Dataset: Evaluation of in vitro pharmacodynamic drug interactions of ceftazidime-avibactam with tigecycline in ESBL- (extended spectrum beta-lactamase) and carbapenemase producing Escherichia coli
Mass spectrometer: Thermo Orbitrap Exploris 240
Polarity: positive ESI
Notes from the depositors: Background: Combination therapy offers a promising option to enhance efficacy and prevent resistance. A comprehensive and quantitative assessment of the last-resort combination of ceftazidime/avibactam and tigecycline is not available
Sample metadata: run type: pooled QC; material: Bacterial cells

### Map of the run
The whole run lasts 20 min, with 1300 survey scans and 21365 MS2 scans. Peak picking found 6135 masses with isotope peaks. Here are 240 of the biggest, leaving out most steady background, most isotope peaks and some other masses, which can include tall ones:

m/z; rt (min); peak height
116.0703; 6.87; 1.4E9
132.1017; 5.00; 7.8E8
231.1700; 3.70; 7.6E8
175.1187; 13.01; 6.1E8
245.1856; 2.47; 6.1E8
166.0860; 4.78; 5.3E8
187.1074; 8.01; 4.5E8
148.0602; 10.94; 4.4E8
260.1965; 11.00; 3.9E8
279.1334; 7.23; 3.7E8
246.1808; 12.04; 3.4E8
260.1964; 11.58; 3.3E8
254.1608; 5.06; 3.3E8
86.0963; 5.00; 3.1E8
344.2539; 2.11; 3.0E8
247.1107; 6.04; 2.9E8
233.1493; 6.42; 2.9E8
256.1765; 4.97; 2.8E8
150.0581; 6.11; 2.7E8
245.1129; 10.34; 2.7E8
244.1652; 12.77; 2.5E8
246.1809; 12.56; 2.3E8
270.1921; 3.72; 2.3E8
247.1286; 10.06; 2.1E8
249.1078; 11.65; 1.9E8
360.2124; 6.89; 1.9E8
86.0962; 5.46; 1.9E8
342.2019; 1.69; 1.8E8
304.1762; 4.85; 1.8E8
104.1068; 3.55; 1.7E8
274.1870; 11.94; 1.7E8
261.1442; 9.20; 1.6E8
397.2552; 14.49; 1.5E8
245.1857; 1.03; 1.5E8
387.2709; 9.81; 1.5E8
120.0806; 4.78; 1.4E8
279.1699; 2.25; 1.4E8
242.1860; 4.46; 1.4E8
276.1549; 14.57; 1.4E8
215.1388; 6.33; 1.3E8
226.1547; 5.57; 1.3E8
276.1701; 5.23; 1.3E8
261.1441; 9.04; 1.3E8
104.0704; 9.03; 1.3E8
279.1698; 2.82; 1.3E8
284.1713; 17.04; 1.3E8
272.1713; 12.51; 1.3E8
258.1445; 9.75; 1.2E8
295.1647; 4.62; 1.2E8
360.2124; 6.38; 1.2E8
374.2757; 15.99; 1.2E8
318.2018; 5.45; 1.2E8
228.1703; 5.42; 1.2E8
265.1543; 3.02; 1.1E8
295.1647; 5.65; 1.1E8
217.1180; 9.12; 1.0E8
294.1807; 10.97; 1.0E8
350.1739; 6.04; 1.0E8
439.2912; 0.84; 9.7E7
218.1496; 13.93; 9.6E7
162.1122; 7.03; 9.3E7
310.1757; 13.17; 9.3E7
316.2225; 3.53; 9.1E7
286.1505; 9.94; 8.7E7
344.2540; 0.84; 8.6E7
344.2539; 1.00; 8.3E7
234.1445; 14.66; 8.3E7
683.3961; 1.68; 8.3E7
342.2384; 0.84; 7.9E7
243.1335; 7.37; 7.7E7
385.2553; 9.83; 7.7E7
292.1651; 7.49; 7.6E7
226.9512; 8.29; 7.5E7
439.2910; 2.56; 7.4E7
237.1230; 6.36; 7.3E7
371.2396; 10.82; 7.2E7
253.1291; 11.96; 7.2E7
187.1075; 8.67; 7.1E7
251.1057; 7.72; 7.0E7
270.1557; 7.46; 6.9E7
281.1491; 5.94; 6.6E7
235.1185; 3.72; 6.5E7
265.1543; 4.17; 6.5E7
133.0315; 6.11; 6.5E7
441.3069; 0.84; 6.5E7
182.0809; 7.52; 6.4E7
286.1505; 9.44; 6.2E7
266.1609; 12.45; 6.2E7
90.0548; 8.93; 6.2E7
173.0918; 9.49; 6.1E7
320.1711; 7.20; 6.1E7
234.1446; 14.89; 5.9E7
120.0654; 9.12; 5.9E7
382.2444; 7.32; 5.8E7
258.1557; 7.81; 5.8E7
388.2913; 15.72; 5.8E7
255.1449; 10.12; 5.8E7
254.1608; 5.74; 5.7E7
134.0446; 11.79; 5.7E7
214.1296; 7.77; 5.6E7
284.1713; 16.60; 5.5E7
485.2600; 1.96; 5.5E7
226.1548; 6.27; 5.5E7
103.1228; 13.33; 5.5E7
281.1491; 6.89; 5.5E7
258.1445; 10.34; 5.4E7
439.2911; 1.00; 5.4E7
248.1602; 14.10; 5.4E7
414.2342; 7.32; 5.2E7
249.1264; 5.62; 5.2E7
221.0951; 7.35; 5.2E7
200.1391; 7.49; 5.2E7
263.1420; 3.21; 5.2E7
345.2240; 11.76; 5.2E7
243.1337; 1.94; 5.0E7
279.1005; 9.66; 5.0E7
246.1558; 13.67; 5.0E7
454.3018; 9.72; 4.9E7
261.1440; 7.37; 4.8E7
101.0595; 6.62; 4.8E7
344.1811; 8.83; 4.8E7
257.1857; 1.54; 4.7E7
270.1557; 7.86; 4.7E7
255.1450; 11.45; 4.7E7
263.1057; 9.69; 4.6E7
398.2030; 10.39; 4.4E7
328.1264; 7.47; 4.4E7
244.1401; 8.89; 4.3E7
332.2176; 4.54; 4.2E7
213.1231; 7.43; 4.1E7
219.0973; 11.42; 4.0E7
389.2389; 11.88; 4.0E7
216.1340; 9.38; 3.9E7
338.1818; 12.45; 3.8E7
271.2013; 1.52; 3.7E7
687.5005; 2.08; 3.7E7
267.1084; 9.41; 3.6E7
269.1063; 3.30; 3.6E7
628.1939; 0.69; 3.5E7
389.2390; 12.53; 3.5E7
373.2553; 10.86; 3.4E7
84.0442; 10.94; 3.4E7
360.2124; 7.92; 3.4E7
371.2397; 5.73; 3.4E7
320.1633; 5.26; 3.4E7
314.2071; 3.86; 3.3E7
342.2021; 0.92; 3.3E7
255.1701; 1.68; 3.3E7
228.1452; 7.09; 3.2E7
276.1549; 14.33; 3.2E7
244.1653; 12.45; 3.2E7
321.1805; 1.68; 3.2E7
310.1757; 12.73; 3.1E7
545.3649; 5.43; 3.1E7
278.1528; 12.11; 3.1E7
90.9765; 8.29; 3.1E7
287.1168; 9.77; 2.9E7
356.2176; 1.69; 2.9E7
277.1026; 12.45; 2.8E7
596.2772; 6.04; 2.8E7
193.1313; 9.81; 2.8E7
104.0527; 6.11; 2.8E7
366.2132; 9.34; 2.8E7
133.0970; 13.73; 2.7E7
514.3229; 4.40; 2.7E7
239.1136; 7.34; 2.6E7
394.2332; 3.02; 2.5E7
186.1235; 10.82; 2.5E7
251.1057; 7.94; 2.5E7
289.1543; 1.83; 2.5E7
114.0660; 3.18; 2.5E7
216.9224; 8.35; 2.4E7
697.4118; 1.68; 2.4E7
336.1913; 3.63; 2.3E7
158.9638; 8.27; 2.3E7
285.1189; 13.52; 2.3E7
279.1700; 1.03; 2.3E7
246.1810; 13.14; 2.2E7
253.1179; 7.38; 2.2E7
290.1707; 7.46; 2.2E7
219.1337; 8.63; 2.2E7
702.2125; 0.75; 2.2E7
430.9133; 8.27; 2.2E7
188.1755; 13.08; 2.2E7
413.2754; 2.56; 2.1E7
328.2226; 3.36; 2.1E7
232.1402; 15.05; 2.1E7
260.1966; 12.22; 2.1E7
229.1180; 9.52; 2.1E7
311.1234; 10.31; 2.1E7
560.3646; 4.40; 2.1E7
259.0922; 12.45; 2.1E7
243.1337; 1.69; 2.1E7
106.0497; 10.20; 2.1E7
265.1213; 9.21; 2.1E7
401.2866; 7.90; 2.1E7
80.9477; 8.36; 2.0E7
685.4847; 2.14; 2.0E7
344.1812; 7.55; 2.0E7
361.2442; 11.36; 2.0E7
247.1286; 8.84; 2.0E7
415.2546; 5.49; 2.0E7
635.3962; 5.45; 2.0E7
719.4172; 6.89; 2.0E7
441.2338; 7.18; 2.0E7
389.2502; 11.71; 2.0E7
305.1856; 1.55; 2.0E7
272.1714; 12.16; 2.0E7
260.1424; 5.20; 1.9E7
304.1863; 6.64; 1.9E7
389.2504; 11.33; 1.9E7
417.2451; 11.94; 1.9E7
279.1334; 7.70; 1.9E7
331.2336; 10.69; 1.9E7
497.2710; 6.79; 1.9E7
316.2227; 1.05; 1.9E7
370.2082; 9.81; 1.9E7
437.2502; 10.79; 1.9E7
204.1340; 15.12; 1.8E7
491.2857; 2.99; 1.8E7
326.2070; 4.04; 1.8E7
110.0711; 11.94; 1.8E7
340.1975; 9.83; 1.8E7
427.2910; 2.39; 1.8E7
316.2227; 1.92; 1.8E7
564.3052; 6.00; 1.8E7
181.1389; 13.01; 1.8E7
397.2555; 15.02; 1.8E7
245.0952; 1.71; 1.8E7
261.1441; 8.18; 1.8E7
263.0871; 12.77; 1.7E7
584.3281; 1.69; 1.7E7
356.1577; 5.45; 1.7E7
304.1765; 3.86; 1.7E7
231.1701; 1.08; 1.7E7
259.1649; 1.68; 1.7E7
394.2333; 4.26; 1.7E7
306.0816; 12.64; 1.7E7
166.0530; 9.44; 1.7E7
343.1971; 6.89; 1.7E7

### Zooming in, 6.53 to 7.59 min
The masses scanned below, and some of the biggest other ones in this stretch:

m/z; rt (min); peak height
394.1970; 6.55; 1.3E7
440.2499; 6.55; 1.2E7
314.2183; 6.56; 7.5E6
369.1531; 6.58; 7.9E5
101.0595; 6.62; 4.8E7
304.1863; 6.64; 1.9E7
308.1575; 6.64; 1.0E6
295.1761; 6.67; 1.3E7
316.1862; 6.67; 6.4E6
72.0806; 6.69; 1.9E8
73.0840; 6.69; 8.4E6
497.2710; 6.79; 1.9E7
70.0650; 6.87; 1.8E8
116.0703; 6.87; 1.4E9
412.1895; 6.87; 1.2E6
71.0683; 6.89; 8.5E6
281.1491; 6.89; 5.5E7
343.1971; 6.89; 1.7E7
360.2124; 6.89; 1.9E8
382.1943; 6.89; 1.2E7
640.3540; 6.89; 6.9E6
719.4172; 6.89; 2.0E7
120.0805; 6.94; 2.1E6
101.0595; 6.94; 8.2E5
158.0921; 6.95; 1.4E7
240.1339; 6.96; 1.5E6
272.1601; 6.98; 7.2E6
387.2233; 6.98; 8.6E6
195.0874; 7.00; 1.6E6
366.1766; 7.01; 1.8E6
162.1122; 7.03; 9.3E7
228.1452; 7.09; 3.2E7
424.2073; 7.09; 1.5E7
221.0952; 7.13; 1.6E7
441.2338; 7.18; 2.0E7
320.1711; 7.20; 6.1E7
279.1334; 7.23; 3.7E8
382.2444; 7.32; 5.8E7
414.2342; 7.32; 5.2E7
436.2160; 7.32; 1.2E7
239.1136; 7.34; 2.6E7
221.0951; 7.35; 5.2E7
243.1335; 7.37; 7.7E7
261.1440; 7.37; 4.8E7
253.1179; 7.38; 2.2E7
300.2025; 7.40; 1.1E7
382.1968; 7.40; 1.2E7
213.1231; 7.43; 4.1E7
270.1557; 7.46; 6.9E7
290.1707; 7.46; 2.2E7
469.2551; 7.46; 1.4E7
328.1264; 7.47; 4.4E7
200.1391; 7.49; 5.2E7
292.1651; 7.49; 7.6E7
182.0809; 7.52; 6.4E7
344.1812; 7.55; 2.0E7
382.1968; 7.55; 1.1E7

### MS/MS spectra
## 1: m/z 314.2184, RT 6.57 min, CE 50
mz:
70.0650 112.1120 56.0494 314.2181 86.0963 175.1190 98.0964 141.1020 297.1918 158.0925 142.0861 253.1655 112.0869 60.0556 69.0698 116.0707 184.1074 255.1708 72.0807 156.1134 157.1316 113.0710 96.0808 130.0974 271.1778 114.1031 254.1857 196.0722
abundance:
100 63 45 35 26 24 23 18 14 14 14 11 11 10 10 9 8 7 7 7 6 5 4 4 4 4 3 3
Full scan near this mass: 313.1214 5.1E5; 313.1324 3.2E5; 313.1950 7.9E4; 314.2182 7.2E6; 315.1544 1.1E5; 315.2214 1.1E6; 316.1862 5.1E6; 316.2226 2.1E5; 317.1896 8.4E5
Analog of isoleucylarginine (CCC(C)C(N)C(=O)NC(CCCN=C(N)N)C(=O)O); mass difference +26.0157, +C2H2. So [M+H]+ of C14H27N5O3. The scaffold is a hypothesis.
Annotated peaks:
- m/z 314.2181 C14H28N5O3+ precursor
- m/z 255.1708 C13H23N2O3+ loss of CH5N3
- m/z 254.1857 C13H24N3O2+ loss of CH4N2O
- m/z 253.1655 C12H21N4O2+ loss of C2H7NO
- m/z 184.1074 C8H14N3O2+
- m/z 175.1190 C6H15N4O2+
- m/z 158.0925 C6H12N3O2+
- m/z 156.1134 C7H14N3O+
- m/z 142.0861 C7H12NO2+
- m/z 141.1020 C7H13N2O+
- m/z 130.0974 C5H12N3O+
- m/z 116.0707 C5H10NO2+
- m/z 114.1031 C5H12N3+
- m/z 113.0710 C5H9N2O+
- m/z 112.1120 C7H14N+
- m/z 112.0869 C5H10N3+
- m/z 98.0964 C6H12N+
- m/z 96.0808 C6H10N+
- m/z 86.0963 C5H12N+
- m/z 72.0807 C4H10N+
- m/z 70.0650 C4H8N+
- m/z 69.0698 C5H9+

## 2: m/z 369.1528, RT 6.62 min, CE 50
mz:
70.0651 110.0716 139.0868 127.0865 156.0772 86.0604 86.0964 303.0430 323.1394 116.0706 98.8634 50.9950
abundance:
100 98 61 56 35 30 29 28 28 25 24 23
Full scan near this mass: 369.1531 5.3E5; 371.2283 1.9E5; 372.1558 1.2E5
Likely formula C14H26N4O5 ([M+K]+, ion C14H26KN4O5+). Another ion of the same compound would help confirm this.
Annotated peaks:
- m/z 156.0772 C6H10N3O2+
- m/z 139.0868 C7H11N2O+
- m/z 127.0865 C6H11N2O+
- m/z 116.0706 C5H10NO2+
- m/z 110.0716 C5H8N3+
- m/z 86.0964 C5H12N+
- m/z 86.0604 C4H8NO+
- m/z 70.0651 C4H8N+

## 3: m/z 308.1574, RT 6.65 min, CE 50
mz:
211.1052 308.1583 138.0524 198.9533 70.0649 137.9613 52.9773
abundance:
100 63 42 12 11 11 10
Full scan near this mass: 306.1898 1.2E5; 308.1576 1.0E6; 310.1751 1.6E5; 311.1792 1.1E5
Likely formula C13H23N3O4 ([M+Na]+, ion C13H23N3NaO4+).
Annotated peaks:
- m/z 308.1583 C13H23N3NaO4+ precursor
- m/z 211.1052 C8H16N2NaO3+ loss of C5H7NO
- m/z 138.0524 C5H9NNaO2+
- m/z 70.0649 C4H8N+
Ranked candidates for C13H23N3O4 [M+Na]+:
- Val-Ala-Pro, CC(NC(=O)C(N)C(C)C)C(=O)N1CCCC1C(=O)O 0.45
- Ala-Val-Pro, CC(N)C(=O)NC(C(=O)N1CCCC1C(=O)O)C(C)C 0.09
- something else 0.46

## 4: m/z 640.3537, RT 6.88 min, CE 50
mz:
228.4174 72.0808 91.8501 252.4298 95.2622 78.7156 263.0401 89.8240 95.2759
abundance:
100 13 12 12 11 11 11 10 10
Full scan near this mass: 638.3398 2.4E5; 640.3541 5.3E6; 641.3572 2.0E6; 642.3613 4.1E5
Ion formula probably C26H46N11O8+. Another ion of the same compound would help confirm this. Some main peaks are unassigned, so the spectrum may be mixed.

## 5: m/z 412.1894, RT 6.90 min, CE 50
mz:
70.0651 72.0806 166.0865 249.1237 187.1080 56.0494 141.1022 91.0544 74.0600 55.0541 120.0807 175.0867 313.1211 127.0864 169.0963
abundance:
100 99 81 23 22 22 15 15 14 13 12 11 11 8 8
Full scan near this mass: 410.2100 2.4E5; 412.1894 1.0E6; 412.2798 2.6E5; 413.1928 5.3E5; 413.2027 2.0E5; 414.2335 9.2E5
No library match. No confident formula. Fragments with one fitting formula: 166.0865 C9H12NO2+, 141.1022 C7H13N2O+, 127.0864 C6H11N2O+, 120.0807 C8H10N+, 91.0544 C7H7+, 74.0600 C3H8NO+, 72.0806 C4H10N+, 70.0651 C4H8N+, 56.0494 C3H6N+, 55.0541 C4H7+. Commonly read as 70.0651 (proline immonium), though other structures fit.

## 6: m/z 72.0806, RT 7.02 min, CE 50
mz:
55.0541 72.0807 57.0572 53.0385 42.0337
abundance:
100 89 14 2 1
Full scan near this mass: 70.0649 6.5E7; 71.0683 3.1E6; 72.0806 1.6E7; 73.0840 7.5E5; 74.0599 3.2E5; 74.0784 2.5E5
Ion formula C4H10N+; adduct and structure open. Possibly formed in the source.
Annotated peaks:
- m/z 72.0807 C4H10N+ precursor
- m/z 55.0541 C4H7+ loss of NH3

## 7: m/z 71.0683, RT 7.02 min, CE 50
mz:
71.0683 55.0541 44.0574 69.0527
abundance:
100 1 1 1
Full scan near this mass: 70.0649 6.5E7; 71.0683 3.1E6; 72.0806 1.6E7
Ion formula C4H8N+; adduct and structure open. What was isolated is the M+1 isotope of that ion.

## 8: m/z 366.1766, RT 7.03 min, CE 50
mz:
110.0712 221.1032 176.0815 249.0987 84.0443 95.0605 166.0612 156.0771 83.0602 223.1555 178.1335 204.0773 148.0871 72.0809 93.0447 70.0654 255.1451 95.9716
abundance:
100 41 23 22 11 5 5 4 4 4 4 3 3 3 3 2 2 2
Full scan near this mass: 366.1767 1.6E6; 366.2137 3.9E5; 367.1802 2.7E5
Likely formula C16H25N5O6 ([M+H-H2O]+, ion C16H24N5O5+). Class: Polypeptides.
Annotated peaks:
- m/z 249.0987 C11H13N4O3+
- m/z 221.1032 C10H13N4O2+
- m/z 176.0815 C9H10N3O+
- m/z 166.0612 C7H8N3O2+
- m/z 156.0771 C6H10N3O2+
- m/z 110.0712 C5H8N3+
- m/z 95.0605 C5H7N2+
- m/z 84.0443 C4H6NO+
Ranked candidates:
- CC(C)C(NC(=O)C(Cc1cnc[nH]1)NC(=O)C1CCC(=O)N1)C(=O)O as [M+H]+ (in silico) 0.13
- CC(C)C(NC(=O)C(Cc1cnc[nH]1)NC(=O)C(N)CCC(=O)O)C(=O)O as [M+H-H2O]+ 0.12
- something else 0.75

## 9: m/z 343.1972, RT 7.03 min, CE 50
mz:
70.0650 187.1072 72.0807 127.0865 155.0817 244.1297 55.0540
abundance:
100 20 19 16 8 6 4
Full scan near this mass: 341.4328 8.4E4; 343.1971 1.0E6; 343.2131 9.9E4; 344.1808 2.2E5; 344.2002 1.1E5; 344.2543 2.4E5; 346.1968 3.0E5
Likely formula C15H26N4O5 ([M+H]+, ion C15H27N4O5+). Class: Polypeptides.
Annotated peaks:
- m/z 244.1297 C10H18N3O4+ loss of C5H9NO
- m/z 187.1072 C8H15N2O3+
- m/z 155.0817 C7H11N2O2+
- m/z 127.0865 C6H11N2O+
- m/z 72.0807 C4H10N+
- m/z 70.0650 C4H8N+
- m/z 55.0540 C4H7+
Ranked candidates for C15H26N4O5 [M+H]+:
- CC(NC(=O)C1CCCN1C(=O)CNC(=O)C(N)C(C)C)C(=O)O (in silico) 0.23
- something else 0.77

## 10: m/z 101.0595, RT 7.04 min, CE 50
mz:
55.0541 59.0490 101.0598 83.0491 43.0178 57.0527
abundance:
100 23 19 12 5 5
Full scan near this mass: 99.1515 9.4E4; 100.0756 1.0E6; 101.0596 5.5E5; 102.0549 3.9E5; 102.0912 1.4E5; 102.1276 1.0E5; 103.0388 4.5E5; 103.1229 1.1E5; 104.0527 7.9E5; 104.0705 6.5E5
Likely formula C5H8O2 ([M+H]+, ion C5H9O2+).
Annotated peaks:
- m/z 101.0598 C5H9O2+ precursor
- m/z 83.0491 C5H7O+ loss of H2O
- m/z 59.0490 C3H7O+ loss of C2H2O
- m/z 55.0541 C4H7+ loss of CH2O2
- m/z 43.0178 C2H3O+ loss of C3H6O
Ranked candidates for C5H8O2 [M+H]+:
- 5-valerolactone, O=C1CCCCO1 0.44
- Gamma-Valerolactone, CC1CCC(=O)O1 0.05
- something else 0.51

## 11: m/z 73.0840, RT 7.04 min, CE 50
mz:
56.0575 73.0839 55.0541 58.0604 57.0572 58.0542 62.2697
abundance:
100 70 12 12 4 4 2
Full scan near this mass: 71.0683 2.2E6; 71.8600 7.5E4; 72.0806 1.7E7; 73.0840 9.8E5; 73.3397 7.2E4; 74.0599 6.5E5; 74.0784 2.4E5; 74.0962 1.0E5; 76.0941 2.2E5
Ion formula C4H10N+; adduct and structure open. What was isolated is the M+1 isotope of that ion.

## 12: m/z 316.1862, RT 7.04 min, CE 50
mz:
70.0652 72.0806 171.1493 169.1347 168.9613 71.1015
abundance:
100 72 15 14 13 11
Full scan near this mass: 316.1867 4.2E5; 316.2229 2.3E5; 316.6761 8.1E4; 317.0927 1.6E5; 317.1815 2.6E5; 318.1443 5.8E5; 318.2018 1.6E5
Likely formula C14H25N3O5 ([M+H]+, ion C14H26N3O5+). Class: Carboxylic acids and derivatives.
Annotated peaks:
- m/z 171.1493 C9H19N2O+
- m/z 72.0806 C4H10N+
- m/z 70.0652 C4H8N+
Ranked candidates for C14H25N3O5 [M+H]+:
- Pro-Val-Thr, CC(C)C(NC(=O)C1CCCN1)C(=O)NC(C(=O)O)C(C)O 0.13
- something else 0.87

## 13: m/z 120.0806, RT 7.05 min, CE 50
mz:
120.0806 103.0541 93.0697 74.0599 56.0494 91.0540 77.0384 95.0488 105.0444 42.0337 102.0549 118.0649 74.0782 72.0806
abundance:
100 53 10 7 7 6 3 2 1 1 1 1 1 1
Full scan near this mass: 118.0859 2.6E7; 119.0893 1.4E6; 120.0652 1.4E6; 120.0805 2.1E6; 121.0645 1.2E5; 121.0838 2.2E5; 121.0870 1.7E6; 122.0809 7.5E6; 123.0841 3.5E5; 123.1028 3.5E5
Ion formula C8H10N+; adduct and structure open. Possibly formed in the source.
Annotated peaks:
- m/z 120.0806 C8H10N+ precursor
- m/z 103.0541 C8H7+ loss of NH3
- m/z 93.0697 C7H9+ loss of HCN
- m/z 91.0540 C7H7+ loss of CH3N
- m/z 77.0384 C6H5+ loss of C2H5N
- m/z 56.0494 C3H6N+ loss of C5H4

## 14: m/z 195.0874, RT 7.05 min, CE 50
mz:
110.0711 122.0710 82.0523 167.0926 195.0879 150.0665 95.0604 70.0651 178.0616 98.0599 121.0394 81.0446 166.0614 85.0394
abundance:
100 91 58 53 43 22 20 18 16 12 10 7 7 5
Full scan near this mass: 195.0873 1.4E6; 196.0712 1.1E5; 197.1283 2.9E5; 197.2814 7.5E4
Ion formula C8H11N4O2+; adduct and structure open. Class: Carboxylic acids and derivatives. Possibly formed in the source.
Annotated peaks:
- m/z 195.0879 C8H11N4O2+ precursor
- m/z 178.0616 C8H8N3O2+ loss of NH3
- m/z 167.0926 C7H11N4O+ loss of CO
- m/z 166.0614 C7H8N3O2+ loss of CH3N
- m/z 150.0665 C7H8N3O+ loss of CH3NO
- m/z 122.0710 C6H8N3+ loss of C2H3NO2
- m/z 121.0394 C6H5N2O+ loss of C2H6N2O
- m/z 110.0711 C5H8N3+ loss of C3H3NO2
- m/z 98.0599 C5H8NO+ loss of C3H3N3O
- m/z 95.0604 C5H7N2+
- m/z 85.0394 C3H5N2O+
- m/z 81.0446 C4H5N2+
- m/z 70.0651 C4H8N+

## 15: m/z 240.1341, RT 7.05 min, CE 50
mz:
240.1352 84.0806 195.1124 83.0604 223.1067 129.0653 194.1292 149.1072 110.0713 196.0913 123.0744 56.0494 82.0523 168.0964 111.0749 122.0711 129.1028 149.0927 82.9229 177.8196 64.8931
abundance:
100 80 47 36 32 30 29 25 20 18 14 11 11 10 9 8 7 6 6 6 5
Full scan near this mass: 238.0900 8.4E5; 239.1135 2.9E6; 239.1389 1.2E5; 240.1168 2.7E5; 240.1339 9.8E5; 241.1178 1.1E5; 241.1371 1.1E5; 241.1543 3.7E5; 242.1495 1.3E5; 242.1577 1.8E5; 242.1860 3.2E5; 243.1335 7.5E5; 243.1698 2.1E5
Ion formula C11H18N3O3+; adduct and structure open. Class: Carboxylic acids and derivatives.
Annotated peaks:
- m/z 240.1352 C11H18N3O3+ precursor
- m/z 223.1067 C11H15N2O3+ loss of NH3
- m/z 195.1124 C10H15N2O2+ loss of CH3NO
- m/z 194.1292 C10H16N3O+ loss of CH2O2
- m/z 149.1072 C9H13N2+ loss of C2H5NO3
- m/z 149.0927 C5H13N2O3+ loss of C6H5N
- m/z 129.1028 C6H13N2O+
- m/z 129.0653 C5H9N2O2+
- m/z 122.0711 C6H8N3+
- m/z 110.0713 C5H8N3+
- m/z 84.0806 C5H10N+
- m/z 83.0604 C4H7N2+
- m/z 56.0494 C3H6N+

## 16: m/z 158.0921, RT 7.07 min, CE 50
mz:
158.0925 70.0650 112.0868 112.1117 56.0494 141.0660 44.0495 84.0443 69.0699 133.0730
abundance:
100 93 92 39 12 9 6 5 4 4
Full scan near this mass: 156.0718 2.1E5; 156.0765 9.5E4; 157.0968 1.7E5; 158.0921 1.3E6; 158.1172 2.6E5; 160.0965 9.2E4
Likely formula C6H11N3O2 ([M+H]+, ion C6H12N3O2+).
Annotated peaks:
- m/z 158.0925 C6H12N3O2+ precursor
- m/z 141.0660 C6H9N2O2+ loss of NH3
- m/z 112.0868 C5H10N3+ loss of CH2O2
- m/z 84.0443 C4H6NO+ loss of C2H6N2O
- m/z 70.0650 C4H8N+ loss of C2H4N2O2
- m/z 69.0699 C5H9+ loss of CH3N3O2
- m/z 56.0494 C3H6N+
- m/z 44.0495 C2H6N+
Ranked candidates for C6H11N3O2 [M+H]+:
- 2-amino-5-(cyanoamino)pentanoic acid, N#CNCCCC(N)C(=O)O 0.18
- NC1=NCCCC(C(=O)O)N1 0.18
- 2-amino-2-(propyliminomethylimino)acetic acid, CCCN=CN=C(N)C(=O)O 0.04
- something else 0.60

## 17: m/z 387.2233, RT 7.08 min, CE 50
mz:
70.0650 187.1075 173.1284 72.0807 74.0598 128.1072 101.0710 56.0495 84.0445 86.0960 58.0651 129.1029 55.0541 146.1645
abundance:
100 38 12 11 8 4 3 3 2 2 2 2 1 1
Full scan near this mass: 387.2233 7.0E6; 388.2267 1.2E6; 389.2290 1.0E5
Likely formula C17H30N4O6 ([M+H]+, ion C17H31N4O6+).
Annotated peaks:
- m/z 187.1075 C8H15N2O3+
- m/z 173.1284 C8H17N2O2+
- m/z 74.0598 C3H8NO+
- m/z 72.0807 C4H10N+
- m/z 70.0650 C4H8N+
Ranked candidates for C17H30N4O6 [M+H]+:
- CC(NC(=O)C1CCCN1C(=O)C(NC(=O)C(N)C(C)O)C(C)C)C(=O)O (in silico) 0.18
- CC(C)C(NC(=O)C(N)C(C)O)C(=O)N1CCCC1C(=O)N(C)CC(=O)O 0.06
- something else 0.76

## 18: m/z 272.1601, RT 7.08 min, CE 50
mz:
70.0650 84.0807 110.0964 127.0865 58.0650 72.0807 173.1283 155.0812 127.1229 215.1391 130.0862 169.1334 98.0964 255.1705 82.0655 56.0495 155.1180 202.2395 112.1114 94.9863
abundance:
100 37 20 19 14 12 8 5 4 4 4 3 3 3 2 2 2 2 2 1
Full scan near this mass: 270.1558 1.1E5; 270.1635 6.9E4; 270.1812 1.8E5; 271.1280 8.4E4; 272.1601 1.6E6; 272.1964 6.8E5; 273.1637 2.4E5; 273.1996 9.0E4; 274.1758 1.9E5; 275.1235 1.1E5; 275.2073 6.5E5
Likely formula C12H21N3O4 ([M+H]+, ion C12H22N3O4+). Class: Carboxylic acids and derivatives.
Annotated peaks:
- m/z 215.1391 C10H19N2O3+ loss of C2H3NO
- m/z 173.1283 C8H17N2O2+ loss of C4H5NO2
- m/z 155.0812 C7H11N2O2+
- m/z 127.1229 C7H15N2+
- m/z 127.0865 C6H11N2O+
- m/z 110.0964 C7H12N+
- m/z 84.0807 C5H10N+
- m/z 72.0807 C4H10N+
- m/z 70.0650 C4H8N+
- m/z 58.0650 C3H8N+

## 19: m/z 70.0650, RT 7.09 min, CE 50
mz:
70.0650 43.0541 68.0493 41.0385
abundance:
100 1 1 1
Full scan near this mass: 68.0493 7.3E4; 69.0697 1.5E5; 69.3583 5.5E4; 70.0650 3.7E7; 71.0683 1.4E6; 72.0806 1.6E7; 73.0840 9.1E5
Ion formula C4H8N+; adduct and structure open.
Annotated peaks:
- m/z 70.0650 C4H8N+ precursor
- m/z 43.0541 C3H7+ loss of HCN
- m/z 41.0385 C3H5+ loss of CH3N

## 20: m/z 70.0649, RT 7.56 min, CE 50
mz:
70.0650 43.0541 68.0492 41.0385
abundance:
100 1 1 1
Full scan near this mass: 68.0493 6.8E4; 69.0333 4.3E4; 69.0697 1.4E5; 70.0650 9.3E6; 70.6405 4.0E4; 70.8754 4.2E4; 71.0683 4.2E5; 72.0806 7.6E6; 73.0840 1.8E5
Ion formula C4H8N+; adduct and structure open. Possibly formed in the source.
Annotated peaks:
- m/z 70.0650 C4H8N+ precursor
- m/z 43.0541 C3H7+ loss of HCN
- m/z 41.0385 C3H5+ loss of CH3N

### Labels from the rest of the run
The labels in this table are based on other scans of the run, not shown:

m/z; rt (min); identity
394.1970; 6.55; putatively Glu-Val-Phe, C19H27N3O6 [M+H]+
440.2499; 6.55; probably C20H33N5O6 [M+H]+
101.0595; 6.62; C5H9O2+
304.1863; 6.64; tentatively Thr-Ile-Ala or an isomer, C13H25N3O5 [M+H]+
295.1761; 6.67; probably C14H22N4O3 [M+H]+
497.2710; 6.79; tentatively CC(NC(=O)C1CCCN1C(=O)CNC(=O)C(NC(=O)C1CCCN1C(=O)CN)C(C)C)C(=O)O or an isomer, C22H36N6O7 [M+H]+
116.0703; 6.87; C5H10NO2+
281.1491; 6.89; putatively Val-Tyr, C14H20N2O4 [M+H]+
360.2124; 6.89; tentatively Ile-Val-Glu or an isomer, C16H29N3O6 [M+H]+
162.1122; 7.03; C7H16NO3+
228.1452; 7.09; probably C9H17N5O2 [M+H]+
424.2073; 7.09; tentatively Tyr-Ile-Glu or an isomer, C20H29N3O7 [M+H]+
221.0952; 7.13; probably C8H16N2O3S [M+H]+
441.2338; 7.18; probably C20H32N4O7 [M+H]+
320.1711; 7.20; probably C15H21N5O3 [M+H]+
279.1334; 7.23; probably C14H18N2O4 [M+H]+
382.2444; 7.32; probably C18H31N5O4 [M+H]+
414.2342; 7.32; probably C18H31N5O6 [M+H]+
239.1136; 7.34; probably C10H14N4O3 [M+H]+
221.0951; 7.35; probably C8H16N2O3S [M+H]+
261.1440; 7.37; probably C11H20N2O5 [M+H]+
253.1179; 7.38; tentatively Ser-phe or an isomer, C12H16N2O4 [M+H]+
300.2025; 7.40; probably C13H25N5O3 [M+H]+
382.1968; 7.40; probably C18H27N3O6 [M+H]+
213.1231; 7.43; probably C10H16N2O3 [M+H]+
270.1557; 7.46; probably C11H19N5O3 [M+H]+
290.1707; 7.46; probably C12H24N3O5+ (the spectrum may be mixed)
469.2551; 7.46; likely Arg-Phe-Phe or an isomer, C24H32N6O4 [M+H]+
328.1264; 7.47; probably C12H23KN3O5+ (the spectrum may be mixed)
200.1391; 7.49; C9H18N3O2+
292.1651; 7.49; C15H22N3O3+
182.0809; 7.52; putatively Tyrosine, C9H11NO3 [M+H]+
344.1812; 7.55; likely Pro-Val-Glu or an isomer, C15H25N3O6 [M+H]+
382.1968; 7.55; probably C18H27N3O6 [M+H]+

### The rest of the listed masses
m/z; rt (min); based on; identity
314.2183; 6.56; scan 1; probably C14H27N5O3 [M+H]+
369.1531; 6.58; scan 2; probably C14H26N4O5 [M+K]+
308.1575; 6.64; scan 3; probably C13H23N3O4 [M+Na]+
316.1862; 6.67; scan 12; probably C14H25N3O5 [M+H]+
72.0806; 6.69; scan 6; C4H10N+
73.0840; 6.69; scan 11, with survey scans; probably an isotope peak of 72.0806
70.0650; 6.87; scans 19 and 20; C4H8N+
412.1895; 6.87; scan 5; unknown
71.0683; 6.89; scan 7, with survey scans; probably an isotope peak of 70.0650
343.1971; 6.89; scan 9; probably C15H26N4O5 [M+H]+
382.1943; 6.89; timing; probably [M+Na]+ of the molecule that gives 360.2124 (tentatively Ile-Val-Glu or an isomer)
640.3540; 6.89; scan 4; tentatively C26H46N11O8+ (the spectrum may be mixed)
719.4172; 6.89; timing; probably [2M+H]+ of the molecule that gives 360.2124 (tentatively Ile-Val-Glu or an isomer)
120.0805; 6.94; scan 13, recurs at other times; C8H10N+ (perhaps background, or a peak's tail)
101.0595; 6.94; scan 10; probably C5H8O2 [M+H]+
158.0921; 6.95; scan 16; probably C6H11N3O2 [M+H]+
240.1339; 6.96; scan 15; C11H18N3O3+
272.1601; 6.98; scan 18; probably C12H21N3O4 [M+H]+
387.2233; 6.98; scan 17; probably C17H30N4O6 [M+H]+
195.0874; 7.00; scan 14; C8H11N4O2+
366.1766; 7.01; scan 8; probably C16H25N5O6 [M+H-H2O]+
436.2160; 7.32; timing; probably [M+Na]+ of the molecule that gives 414.2342 (C18H31N5O6)
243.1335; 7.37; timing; probably [M+H-H2O]+ of the molecule that gives 261.1440 (C11H20N2O5)

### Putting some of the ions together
- At 6.89 min, 3 masses probably come from one molecule, tentatively Ile-Val-Glu or an isomer (C16H29N3O6): 360.2124 [M+H]+, 382.1943 [M+Na]+ and 719.4172 [2M+H]+.
- At 7.32 min, 2 masses probably come from one molecule, C18H31N5O6: 414.2342 [M+H]+ and 436.2160 [M+Na]+.
- At 7.37 min, 2 masses probably come from one molecule, C11H20N2O5: 261.1440 [M+H]+ and 243.1335 [M+H-H2O]+.